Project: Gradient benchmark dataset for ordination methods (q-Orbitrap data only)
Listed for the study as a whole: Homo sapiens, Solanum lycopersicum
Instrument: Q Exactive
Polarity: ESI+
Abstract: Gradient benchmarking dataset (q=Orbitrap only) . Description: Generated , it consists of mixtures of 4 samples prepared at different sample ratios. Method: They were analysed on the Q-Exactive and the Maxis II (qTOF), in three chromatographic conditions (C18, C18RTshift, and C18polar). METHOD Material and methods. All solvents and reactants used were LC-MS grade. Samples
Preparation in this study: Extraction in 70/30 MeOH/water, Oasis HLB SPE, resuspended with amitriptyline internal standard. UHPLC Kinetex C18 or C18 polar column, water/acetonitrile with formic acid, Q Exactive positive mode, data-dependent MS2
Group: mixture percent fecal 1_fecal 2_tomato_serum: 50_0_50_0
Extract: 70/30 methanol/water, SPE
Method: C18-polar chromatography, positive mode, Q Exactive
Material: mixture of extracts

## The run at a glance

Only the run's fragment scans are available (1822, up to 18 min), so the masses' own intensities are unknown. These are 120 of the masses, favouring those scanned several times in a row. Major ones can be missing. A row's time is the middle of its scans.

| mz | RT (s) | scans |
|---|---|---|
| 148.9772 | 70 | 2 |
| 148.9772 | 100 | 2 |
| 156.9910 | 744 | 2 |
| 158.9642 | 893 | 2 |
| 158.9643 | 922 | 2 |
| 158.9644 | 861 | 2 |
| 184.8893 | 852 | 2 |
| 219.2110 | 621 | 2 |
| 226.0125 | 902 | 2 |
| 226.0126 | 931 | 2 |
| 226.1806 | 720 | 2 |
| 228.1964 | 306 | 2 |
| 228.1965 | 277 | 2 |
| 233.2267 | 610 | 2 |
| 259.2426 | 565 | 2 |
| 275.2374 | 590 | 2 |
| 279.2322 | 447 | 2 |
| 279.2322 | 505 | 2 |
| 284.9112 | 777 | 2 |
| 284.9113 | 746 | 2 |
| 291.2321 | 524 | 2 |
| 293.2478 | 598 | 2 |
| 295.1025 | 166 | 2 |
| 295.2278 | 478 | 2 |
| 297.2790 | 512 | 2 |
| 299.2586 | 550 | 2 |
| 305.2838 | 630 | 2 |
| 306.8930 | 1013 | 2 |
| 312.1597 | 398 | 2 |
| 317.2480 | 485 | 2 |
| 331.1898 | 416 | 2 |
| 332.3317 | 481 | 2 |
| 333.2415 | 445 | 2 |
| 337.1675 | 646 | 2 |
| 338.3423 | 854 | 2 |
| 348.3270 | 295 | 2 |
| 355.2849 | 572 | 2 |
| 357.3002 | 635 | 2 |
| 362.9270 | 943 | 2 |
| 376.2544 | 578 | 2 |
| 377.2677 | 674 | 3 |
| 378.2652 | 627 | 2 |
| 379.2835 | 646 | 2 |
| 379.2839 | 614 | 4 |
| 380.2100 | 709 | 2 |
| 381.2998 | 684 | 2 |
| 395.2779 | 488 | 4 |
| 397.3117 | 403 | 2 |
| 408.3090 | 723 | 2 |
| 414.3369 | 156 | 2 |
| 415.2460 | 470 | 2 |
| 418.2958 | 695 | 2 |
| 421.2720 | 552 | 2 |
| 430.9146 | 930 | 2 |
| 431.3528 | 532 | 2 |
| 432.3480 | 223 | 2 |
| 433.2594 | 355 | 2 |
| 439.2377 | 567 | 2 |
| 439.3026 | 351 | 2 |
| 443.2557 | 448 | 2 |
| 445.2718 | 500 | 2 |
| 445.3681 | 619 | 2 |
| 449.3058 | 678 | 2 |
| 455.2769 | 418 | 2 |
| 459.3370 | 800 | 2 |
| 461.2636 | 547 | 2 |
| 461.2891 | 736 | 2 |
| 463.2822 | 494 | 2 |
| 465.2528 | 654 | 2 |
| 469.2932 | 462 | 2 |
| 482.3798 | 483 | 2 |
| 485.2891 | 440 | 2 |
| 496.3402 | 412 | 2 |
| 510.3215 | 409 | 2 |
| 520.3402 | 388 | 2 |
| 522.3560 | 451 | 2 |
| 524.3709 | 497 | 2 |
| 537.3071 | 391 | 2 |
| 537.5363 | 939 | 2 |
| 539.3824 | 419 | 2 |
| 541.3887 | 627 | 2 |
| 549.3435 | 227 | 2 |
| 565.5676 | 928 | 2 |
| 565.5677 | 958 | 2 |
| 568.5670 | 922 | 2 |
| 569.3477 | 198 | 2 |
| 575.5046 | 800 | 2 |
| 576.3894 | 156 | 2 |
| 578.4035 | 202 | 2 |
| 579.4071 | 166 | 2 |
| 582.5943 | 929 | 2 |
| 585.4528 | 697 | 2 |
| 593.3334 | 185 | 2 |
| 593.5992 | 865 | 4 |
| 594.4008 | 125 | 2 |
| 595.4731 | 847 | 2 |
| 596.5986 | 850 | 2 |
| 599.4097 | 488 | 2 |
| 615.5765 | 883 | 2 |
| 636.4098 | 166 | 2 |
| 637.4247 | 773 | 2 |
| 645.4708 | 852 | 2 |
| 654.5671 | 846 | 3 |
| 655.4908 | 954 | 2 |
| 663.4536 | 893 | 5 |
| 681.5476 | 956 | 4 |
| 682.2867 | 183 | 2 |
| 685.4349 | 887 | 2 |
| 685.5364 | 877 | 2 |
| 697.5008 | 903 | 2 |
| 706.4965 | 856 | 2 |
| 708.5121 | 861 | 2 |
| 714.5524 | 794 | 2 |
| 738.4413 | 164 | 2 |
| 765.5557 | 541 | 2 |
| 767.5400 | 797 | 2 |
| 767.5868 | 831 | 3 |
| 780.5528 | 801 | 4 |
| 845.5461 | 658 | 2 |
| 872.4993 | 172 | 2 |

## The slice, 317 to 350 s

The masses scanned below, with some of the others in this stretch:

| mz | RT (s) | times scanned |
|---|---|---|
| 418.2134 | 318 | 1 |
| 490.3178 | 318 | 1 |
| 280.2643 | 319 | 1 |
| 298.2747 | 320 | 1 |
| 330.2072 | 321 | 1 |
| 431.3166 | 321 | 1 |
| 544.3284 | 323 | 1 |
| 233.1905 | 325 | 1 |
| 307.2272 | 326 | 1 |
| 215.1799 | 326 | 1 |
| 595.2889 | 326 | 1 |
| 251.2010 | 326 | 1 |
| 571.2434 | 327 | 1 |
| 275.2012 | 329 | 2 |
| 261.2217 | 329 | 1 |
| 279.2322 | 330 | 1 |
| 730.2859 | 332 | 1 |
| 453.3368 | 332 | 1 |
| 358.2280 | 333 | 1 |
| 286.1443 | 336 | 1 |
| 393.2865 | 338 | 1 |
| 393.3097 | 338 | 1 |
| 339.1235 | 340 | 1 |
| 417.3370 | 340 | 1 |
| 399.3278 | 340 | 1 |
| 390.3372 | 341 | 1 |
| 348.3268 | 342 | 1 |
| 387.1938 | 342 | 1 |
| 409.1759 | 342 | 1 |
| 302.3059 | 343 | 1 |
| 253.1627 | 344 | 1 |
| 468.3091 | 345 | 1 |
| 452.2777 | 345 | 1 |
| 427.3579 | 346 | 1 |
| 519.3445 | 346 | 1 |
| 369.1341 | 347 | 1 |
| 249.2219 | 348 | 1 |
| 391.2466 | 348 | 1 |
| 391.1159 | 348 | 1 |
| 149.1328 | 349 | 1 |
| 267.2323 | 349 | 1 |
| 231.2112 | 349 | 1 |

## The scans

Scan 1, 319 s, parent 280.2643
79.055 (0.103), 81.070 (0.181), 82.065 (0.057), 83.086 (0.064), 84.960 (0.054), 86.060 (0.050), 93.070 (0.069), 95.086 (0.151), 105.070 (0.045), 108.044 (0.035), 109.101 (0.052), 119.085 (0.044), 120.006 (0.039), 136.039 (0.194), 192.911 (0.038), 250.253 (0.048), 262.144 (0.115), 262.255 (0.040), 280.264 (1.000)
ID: Best ion formula, uncertain: C18H34NO+. Estimated probability 0.85.
Fragment ions: 79.055: C6H7+; 81.070: C6H9+; 82.065: C5H8N+; 83.086: C6H11+; 86.060: C4H8NO+; 93.070: C7H9+; 95.086: C7H11+; 105.070: C8H9+; 109.101: C8H13+; 119.085: C9H11+; 250.253: C17H32N+ (loss of CH2O); 280.264: C18H34NO+ (precursor)

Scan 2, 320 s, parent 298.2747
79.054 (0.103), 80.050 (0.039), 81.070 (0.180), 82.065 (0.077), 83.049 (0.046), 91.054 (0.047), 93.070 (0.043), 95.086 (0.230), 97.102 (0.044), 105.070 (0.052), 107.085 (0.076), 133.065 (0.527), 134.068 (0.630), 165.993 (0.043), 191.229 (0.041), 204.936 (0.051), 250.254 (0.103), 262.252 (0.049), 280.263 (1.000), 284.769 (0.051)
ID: Ion C18H36NO2+, likely [M+H]+ of C18H35NO2; structure open. Estimated probability 0.83.
Fragment ions: 79.054: C6H7+; 81.070: C6H9+; 82.065: C5H8N+; 83.049: C5H7O+; 91.054: C7H7+; 93.070: C7H9+; 95.086: C7H11+; 97.102: C7H13+; 105.070: C8H9+; 107.085: C8H11+; 250.254: C17H32N+ (loss of CH4O2); 262.252: C18H32N+ (loss of 2 H2O); 280.263: C18H34NO+ (loss of H2O)

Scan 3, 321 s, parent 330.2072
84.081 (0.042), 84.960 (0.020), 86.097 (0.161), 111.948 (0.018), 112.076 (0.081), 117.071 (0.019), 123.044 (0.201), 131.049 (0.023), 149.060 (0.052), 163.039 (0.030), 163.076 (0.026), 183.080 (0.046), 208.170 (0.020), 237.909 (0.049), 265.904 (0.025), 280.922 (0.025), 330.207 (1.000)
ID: Ion C20H28NO3+, likely [M+H]+ of C20H27NO3; structure open. Estimated probability 0.74.
Structure candidates for C20H27NO3 [M+H]+, most likely first: O=C(C=CC=CCCCCc1ccc(O)c(O)c1)N1CCCCC1 (in silico) (0.18); not listed (0.82)
Fragment ions: 84.081: C5H10N+; 86.097: C5H12N+; 112.076: C6H10NO+; 123.044: C7H7O2+; 131.049: C9H7O+; 149.060: C9H9O2+; 163.039: C9H7O3+; 163.076: C10H11O2+; 183.080: C13H11O+; 208.170: C13H22NO+; 330.207: C20H28NO3+ (precursor)

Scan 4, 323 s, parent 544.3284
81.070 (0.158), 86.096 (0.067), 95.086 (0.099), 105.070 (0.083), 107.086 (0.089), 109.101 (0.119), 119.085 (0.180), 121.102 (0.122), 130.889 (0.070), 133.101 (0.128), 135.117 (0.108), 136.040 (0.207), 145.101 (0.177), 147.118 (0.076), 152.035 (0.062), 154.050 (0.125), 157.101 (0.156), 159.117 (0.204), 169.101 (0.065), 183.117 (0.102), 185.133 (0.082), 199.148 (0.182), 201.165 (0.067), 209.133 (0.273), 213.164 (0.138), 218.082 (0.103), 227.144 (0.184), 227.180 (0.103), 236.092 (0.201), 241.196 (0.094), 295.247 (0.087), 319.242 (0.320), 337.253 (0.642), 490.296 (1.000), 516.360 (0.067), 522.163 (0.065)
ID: Ion C31H46NO7+, likely [M+H]+ of C31H45NO7; structure open. Estimated probability 0.90. Class: Steroids and steroid derivatives.
Structure candidates for C31H45NO7 [M+H]+, most likely first: CC(CCC(=O)Nc1ccc(O)c(C(=O)O)c1)C1CCC2C3C(O)CC4CC(O)CCC4(C)C3CC(O)C12C (in silico) (0.17); not listed (0.83)
Fragment ions: 81.070: C6H9+; 86.096: C5H12N+; 95.086: C7H11+; 105.070: C8H9+; 107.086: C8H11+; 109.101: C8H13+; 119.085: C9H11+; 133.101: C10H13+; 135.117: C10H15+; 136.040: C7H6NO2+; 145.101: C11H13+; 147.118: C11H15+; 152.035: C7H6NO3+; 154.050: C7H8NO3+; 157.101: C12H13+; 159.117: C12H15+; 169.101: C13H13+; 183.117: C14H15+; 185.133: C14H17+; 199.148: C15H19+; 209.133: C16H17+; 213.164: C16H21+; 227.144: C16H19O+; 227.180: C17H23+; 236.092: C12H14NO4+; 241.196: C18H25+; 319.242: C24H31+; 337.253: C24H33O+; 490.296: C31H40NO4+ (loss of 3 H2O)

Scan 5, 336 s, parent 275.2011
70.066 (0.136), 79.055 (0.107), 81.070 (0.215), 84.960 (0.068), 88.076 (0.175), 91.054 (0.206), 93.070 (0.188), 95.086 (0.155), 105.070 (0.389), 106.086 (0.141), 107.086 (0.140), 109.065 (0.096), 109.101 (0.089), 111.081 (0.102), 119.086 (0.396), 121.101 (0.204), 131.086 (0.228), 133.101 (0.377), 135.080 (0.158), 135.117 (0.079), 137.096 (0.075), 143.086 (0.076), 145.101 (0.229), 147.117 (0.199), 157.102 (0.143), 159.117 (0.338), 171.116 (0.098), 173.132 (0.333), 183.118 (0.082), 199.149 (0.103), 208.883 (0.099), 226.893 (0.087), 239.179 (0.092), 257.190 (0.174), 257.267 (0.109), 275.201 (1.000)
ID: Precursor loses H2O to 257.190, 2 H2O to 239.179. Low-mass fragments fit 173.132 C13H17+, 159.117 C12H15+, 157.102 C12H13+, 147.117 C11H15+, 145.101 C11H13+, 143.086 C11H11+, 137.096 C9H13O+, 135.117 C10H15+, 135.080 C9H11O+, 133.101 C10H13+, 131.086 C10H11+, 119.086 C9H11+, 111.081 C7H11O+, 109.101 C8H13+, 109.065 C7H9O+, 107.086 C8H11+, 105.070 C8H9+, 95.086 C7H11+, 93.070 C7H9+, 91.054 C7H7+, 81.070 C6H9+, 79.055 C6H7+, 70.066 C4H8N+.

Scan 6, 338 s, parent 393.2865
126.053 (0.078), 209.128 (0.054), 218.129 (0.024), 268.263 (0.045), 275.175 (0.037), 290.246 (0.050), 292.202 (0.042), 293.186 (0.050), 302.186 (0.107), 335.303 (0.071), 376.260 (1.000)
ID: Ion C21H37N4O3+, likely [M+NH4]+ of C21H33N3O3; structure open. Estimated probability 0.87. Class: Benzene and substituted derivatives.
Structure candidates for C21H33N3O3 [M+NH4]+, most likely first: CC(C)(C)C(=O)Nc1cc(NC(=O)C(C)(C)C)cc(NC(=O)C(C)(C)C)c1 (0.50); N-[3,5-bis(2-methylbutanoylamino)phenyl]-2-methylbutanamide, CCC(C)C(=O)Nc1cc(NC(=O)C(C)CC)cc(NC(=O)C(C)CC)c1 (0.05); not listed (0.45)
Fragment ions: 209.128: C11H17N2O2+; 268.263: C17H34NO+; 292.202: C16H26N3O2+; 293.186: C16H25N2O3+; 376.260: C21H34N3O3+ (loss of NH3)

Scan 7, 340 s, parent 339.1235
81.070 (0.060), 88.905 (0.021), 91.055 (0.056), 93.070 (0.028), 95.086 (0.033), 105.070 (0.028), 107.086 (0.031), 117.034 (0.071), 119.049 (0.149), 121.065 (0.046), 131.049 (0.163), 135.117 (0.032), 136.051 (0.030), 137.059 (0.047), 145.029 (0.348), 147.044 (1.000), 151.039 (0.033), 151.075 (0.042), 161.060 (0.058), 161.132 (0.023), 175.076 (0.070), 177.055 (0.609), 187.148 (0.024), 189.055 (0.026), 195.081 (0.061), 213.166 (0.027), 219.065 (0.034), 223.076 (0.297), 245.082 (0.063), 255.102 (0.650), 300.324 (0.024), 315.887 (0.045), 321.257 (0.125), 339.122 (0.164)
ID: Level 2: Demethoxycurcumin | C20H18O5 | [M+H]+ | COc1cc(C=CC(=O)CC(=O)C=Cc2ccc(O)cc2)ccc1O. Class: Phenylpropanoids and polyketides > Diarylheptanoids.
Fragment ions: 117.034: C8H5O+; 119.049: C8H7O+ (*C=Cc1ccc(O)cc1); 121.065: C8H9O+ (*C=Cc1ccc(O)cc1); 131.049: C9H7O+; 137.059: C8H9O2+; 145.029: C9H5O2+; 147.044: C9H7O2+ coumaroyl acylium; 151.039: C8H7O3+; 151.075: C9H11O2+; 161.060: C10H9O2+ (*CC(=O)C=Cc1ccc(O)cc1); 175.076: C11H11O2+; 177.055: C10H9O3+ feruloyl acylium; 189.055: C11H9O3+; 195.081: C14H11O+; 219.065: C12H11O4+ (*C(=O)CC(=O)C=Cc1ccc(O)c(OC)c1); 223.076: C15H11O2+; 255.102: C16H15O3+ (loss of C4H4O2); 339.122: C20H19O5+ (precursor)

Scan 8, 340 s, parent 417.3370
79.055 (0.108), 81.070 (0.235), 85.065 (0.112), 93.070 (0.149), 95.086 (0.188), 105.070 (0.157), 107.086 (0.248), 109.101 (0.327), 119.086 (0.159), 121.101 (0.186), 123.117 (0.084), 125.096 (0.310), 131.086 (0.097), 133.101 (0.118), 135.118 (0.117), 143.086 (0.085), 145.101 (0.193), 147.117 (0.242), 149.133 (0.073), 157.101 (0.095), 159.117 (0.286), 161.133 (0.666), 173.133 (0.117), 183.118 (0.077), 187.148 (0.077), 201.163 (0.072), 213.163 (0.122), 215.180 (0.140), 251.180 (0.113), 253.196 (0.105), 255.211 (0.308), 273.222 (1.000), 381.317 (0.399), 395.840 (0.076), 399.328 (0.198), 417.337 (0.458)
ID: Composition C27H45O3+; not identified further. Estimated probability 0.99. Class: Steroids and steroid derivatives.
Fragment ions: 79.055: C6H7+; 81.070: C6H9+; 85.065: C5H9O+; 93.070: C7H9+; 95.086: C7H11+; 105.070: C8H9+; 107.086: C8H11+; 109.101: C8H13+; 119.086: C9H11+; 123.117: C9H15+; 125.096: C8H13O+; 131.086: C10H11+; 133.101: C10H13+; 135.118: C10H15+; 143.086: C11H11+; 145.101: C11H13+; 147.117: C11H15+; 149.133: C11H17+; 157.101: C12H13+; 159.117: C12H15+; 161.133: C12H17+; 173.133: C13H17+; 183.118: C14H15+; 187.148: C14H19+; 213.163: C16H21+; 215.180: C16H23+; 255.211: C19H27+; 273.222: C19H29O+; 381.317: C27H41O+ (loss of 2 H2O); 417.337: C27H45O3+ (precursor)

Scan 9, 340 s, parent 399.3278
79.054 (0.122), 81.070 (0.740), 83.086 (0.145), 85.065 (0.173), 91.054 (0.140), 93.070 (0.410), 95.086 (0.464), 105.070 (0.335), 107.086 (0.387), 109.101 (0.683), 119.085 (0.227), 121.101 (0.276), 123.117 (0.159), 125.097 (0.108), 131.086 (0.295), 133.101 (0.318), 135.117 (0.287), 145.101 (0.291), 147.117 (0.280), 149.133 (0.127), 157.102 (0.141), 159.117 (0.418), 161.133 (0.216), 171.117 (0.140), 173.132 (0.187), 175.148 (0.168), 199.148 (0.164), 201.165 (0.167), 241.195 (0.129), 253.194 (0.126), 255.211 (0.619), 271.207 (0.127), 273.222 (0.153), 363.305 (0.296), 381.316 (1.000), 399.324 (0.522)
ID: Composition C27H43O2+; not identified further. Estimated probability 1.00. Class: Steroids and steroid derivatives.
Fragment ions: 79.054: C6H7+; 81.070: C6H9+; 83.086: C6H11+; 85.065: C5H9O+; 91.054: C7H7+; 93.070: C7H9+; 95.086: C7H11+; 105.070: C8H9+; 107.086: C8H11+; 109.101: C8H13+; 119.085: C9H11+; 123.117: C9H15+; 125.097: C8H13O+; 131.086: C10H11+; 133.101: C10H13+; 135.117: C10H15+; 145.101: C11H13+; 147.117: C11H15+; 149.133: C11H17+; 157.102: C12H13+; 159.117: C12H15+; 161.133: C12H17+; 171.117: C13H15+; 173.132: C13H17+; 175.148: C13H19+; 199.148: C15H19+; 201.165: C15H21+; 241.195: C18H25+; 255.211: C19H27+; 273.222: C19H29O+; 363.305: C27H39+ (loss of 2 H2O); 381.316: C27H41O+ (loss of H2O); 399.324: C27H43O2+ (precursor)

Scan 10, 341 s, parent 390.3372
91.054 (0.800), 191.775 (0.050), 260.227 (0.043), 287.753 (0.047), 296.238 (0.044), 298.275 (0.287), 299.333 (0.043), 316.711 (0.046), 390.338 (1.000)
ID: Composition C25H44NO2+; not identified further. Estimated probability 0.99.
Structure candidates for C25H44NO2 [M]+, most likely first: benzyl-dimethyl-(2-oxo-2-tetradecoxyethyl)azanium, CCCCCCCCCCCCCCOC(=O)C[N+](C)(C)Cc1ccccc1 (0.16); benzyl-bis(2-hydroxyethyl)-[(E)-tetradec-1-enyl]azanium, CCCCCCCCCCCCC=C[N+](CCO)(CCO)Cc1ccccc1 (0.03); not listed (0.81)
Fragment ions: 91.054: C7H7+; 298.275: C18H36NO2+ (loss of C7H8); 390.338: C25H44NO2+ (precursor)

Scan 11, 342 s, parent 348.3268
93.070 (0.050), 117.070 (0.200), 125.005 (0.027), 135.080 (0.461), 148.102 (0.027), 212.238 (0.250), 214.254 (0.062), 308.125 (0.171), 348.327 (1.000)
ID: Composition C23H42NO+; not identified further. Estimated probability 1.00. Class: Benzene and substituted derivatives.
Fragment ions: 93.070: C7H9+; 117.070: C9H9+; 135.080: C9H11O+; 212.238: C14H30N+; 214.254: C14H32N+; 348.327: C23H42NO+ (precursor)

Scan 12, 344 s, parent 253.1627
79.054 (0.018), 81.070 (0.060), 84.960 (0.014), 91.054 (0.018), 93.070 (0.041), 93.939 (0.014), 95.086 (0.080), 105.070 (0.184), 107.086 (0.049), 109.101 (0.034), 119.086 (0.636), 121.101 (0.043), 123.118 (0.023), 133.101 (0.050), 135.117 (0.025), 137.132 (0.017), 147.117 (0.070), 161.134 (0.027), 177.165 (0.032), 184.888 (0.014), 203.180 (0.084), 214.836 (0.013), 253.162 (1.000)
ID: Best ion formula, uncertain: C15H25OS+. Estimated probability 0.85.
Fragment ions: 81.070: C6H9+; 93.070: C7H9+; 95.086: C7H11+; 105.070: C8H9+; 107.086: C8H11+; 109.101: C8H13+; 119.086: C9H11+; 133.101: C10H13+; 147.117: C11H15+; 161.134: C12H17+ (loss of C3H8OS); 177.165: C13H21+ (loss of C2H4OS); 203.180: C15H23+ (loss of H2OS); 253.162: C15H25OS+ (precursor)

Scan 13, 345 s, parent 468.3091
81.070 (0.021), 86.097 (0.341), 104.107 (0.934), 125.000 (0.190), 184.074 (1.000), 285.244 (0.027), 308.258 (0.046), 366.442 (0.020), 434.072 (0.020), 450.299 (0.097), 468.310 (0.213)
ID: [M+H]+ of LPC 14:0, C22H46NO7P (rule-based lipid annotation).
Fragment ions: 86.097: C5H12N+; 104.107: C5H14NO+; 125.000: C2H6O4P+; 184.074: C5H15NO4P+; 308.258: C19H34NO2+; 450.299: C22H45NO6P+ (loss of H2O); 468.310: C22H47NO7P+ (precursor)

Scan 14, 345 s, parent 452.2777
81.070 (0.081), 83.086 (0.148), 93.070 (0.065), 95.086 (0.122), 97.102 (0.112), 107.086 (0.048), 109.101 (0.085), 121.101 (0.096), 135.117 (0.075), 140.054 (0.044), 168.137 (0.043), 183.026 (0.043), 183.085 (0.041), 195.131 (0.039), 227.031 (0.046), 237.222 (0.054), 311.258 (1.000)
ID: LPE 16:1, C21H42NO7P, [M+H]+; lysophosphatidylethanolamine by its class-specific fragments. Double-bond position and branching are not determined.
Fragment ions: 81.070: C6H9+; 83.086: C6H11+; 93.070: C7H9+; 95.086: C7H11+; 97.102: C7H13+; 107.086: C8H11+; 109.101: C8H13+; 135.117: C10H15+; 237.222: C16H29O+; 311.258: C19H35O3+

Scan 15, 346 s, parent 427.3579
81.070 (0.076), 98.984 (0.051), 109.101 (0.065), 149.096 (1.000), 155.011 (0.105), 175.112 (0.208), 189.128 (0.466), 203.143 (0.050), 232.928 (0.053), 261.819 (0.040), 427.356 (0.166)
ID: Composition C29H47O2+; not identified further. Estimated probability 1.00. Class: Prenol lipids.
Fragment ions: 81.070: C6H9+; 109.101: C8H13+; 149.096: C10H13O+; 175.112: C12H15O+; 189.128: C13H17O+; 203.143: C14H19O+; 427.356: C29H47O2+ (precursor)

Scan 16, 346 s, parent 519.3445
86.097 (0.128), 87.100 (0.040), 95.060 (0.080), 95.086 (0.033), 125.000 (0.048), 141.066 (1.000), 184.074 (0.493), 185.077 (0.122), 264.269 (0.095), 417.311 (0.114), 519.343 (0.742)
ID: Tentative formulas, best first: C29H47N2O6+ 0.20. Low-mass fragments fit 141.066 C6H9N2O2+, 95.060 C5H7N2+, 86.097 C5H12N+.

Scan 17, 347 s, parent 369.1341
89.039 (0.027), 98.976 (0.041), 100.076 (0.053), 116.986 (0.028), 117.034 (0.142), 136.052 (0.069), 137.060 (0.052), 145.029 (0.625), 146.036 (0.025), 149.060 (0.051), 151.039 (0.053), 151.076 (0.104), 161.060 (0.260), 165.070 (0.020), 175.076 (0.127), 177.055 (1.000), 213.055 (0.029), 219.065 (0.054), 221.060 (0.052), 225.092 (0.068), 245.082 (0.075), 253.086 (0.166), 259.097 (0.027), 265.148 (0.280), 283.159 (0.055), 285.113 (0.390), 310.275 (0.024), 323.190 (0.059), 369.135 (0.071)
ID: Putatively curcumin (C21H20O6, [M+H]+): COc1cc(C=CC(=O)CC(=O)C=Cc2ccc(O)c(OC)c2)ccc1O Ambiguous: COc1cc(C=CC(=O)C=C(O)C=Cc2ccc(O)c(OC)c2)ccc1O fits too. Compound class: Diarylheptanoids.
Fragment ions: 117.034: C8H5O+; 137.060: C8H9O2+; 145.029: C9H5O2+; 149.060: C9H9O2+; 151.039: C8H7O3+; 151.076: C9H11O2+; 161.060: C10H9O2+; 165.070: C13H9+; 175.076: C11H11O2+; 177.055: C10H9O3+; 213.055: C13H9O3+; 219.065: C12H11O4+; 221.060: C15H9O2+; 225.092: C15H13O2+; 245.082: C14H13O4+; 253.086: C16H13O3+; 259.097: C15H15O4+; 285.113: C17H17O4+ (loss of C4H4O2); 369.135: C21H21O6+ (precursor)

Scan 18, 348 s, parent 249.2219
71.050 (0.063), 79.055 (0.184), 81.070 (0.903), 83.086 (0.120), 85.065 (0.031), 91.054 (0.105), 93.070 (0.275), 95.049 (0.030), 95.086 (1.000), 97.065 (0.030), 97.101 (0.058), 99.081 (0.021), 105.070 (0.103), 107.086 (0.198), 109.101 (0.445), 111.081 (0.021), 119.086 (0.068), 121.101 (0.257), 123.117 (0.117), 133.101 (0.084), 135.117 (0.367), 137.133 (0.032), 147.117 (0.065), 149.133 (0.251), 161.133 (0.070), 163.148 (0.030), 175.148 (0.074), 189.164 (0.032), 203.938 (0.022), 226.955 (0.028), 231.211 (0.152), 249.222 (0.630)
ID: Composition C17H29O+; not identified further. Estimated probability 1.00.
Fragment ions: 71.050: C4H7O+; 79.055: C6H7+; 81.070: C6H9+; 83.086: C6H11+; 91.054: C7H7+; 93.070: C7H9+; 95.086: C7H11+; 97.101: C7H13+; 105.070: C8H9+; 107.086: C8H11+; 109.101: C8H13+; 119.086: C9H11+; 123.117: C9H15+; 133.101: C10H13+; 135.117: C10H15+; 147.117: C11H15+; 149.133: C11H17+; 161.133: C12H17+ (loss of C5H12O); 175.148: C13H19+ (loss of C4H10O); 231.211: C17H27+ (loss of H2O); 249.222: C17H29O+ (precursor)

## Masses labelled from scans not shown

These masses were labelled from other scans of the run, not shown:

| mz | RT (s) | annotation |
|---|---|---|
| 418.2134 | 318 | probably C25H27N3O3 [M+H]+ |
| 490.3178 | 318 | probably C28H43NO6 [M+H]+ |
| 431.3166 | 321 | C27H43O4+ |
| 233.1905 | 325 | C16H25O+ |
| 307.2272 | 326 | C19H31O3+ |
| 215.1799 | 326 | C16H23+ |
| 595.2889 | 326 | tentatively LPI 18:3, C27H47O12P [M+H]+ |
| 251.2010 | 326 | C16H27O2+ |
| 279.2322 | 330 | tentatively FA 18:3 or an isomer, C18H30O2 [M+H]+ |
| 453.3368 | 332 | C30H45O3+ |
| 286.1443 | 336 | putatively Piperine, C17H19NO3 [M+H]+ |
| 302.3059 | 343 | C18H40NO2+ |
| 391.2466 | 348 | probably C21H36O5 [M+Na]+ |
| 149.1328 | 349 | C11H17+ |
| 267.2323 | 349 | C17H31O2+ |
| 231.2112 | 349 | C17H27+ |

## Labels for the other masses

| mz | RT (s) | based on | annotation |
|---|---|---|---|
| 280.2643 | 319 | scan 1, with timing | probably [M+H-H2O]+ of the molecule that gives 298.2747 (C18H35NO2) |
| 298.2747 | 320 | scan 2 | probably C18H35NO2 [M+H]+ |
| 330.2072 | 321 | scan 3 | probably C20H27NO3 [M+H]+ |
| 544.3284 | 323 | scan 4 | probably C31H45NO7 [M+H]+ |
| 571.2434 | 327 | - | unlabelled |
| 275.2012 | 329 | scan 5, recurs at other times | unlabelled (perhaps background, or a peak's tail) |
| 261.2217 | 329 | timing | probably [M+H-H2O]+ of the molecule that gives 279.2322 (tentatively FA 18:3 or an isomer) |
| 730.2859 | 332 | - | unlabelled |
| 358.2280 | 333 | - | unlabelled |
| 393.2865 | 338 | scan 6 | probably C21H33N3O3 [M+NH4]+ |
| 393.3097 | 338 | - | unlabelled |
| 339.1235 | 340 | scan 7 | putatively Demethoxycurcumin, C20H18O5 [M+H]+ |
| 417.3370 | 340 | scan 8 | C27H45O3+ |
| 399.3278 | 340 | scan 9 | C27H43O2+ |
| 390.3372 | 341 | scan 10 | C25H44NO2+ |
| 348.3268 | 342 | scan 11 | C23H42NO+ |
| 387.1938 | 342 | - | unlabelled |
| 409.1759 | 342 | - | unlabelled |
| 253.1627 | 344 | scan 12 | tentatively C15H25OS+ |
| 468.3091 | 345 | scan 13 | LPC 14:0, C22H46NO7P [M+H]+ |
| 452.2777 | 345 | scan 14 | LPE 16:1, C21H42NO7P [M+H]+ |
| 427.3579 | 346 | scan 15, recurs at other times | C29H47O2+ (perhaps background, or a peak's tail) |
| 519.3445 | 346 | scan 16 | unlabelled |
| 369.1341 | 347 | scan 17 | putatively curcumin or an isomer, C21H20O6 [M+H]+ |
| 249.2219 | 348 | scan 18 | C17H29O+ |
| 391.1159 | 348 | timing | probably [M+Na]+ of the molecule that gives 369.1341 (putatively curcumin or an isomer) |

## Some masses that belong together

- At 320 s, 2 masses probably come from one molecule, C18H35NO2: 298.2747 [M+H]+ and 280.2643 [M+H-H2O]+.
- At 330 s, 2 masses probably come from one molecule, tentatively FA 18:3 or an isomer (C18H30O2): 279.2322 [M+H]+ and 261.2217 [M+H-H2O]+.
- At 347 s, 2 masses probably come from one molecule, putatively curcumin or an isomer (C21H20O6): 369.1341 [M+H]+ and 391.1159 [M+Na]+.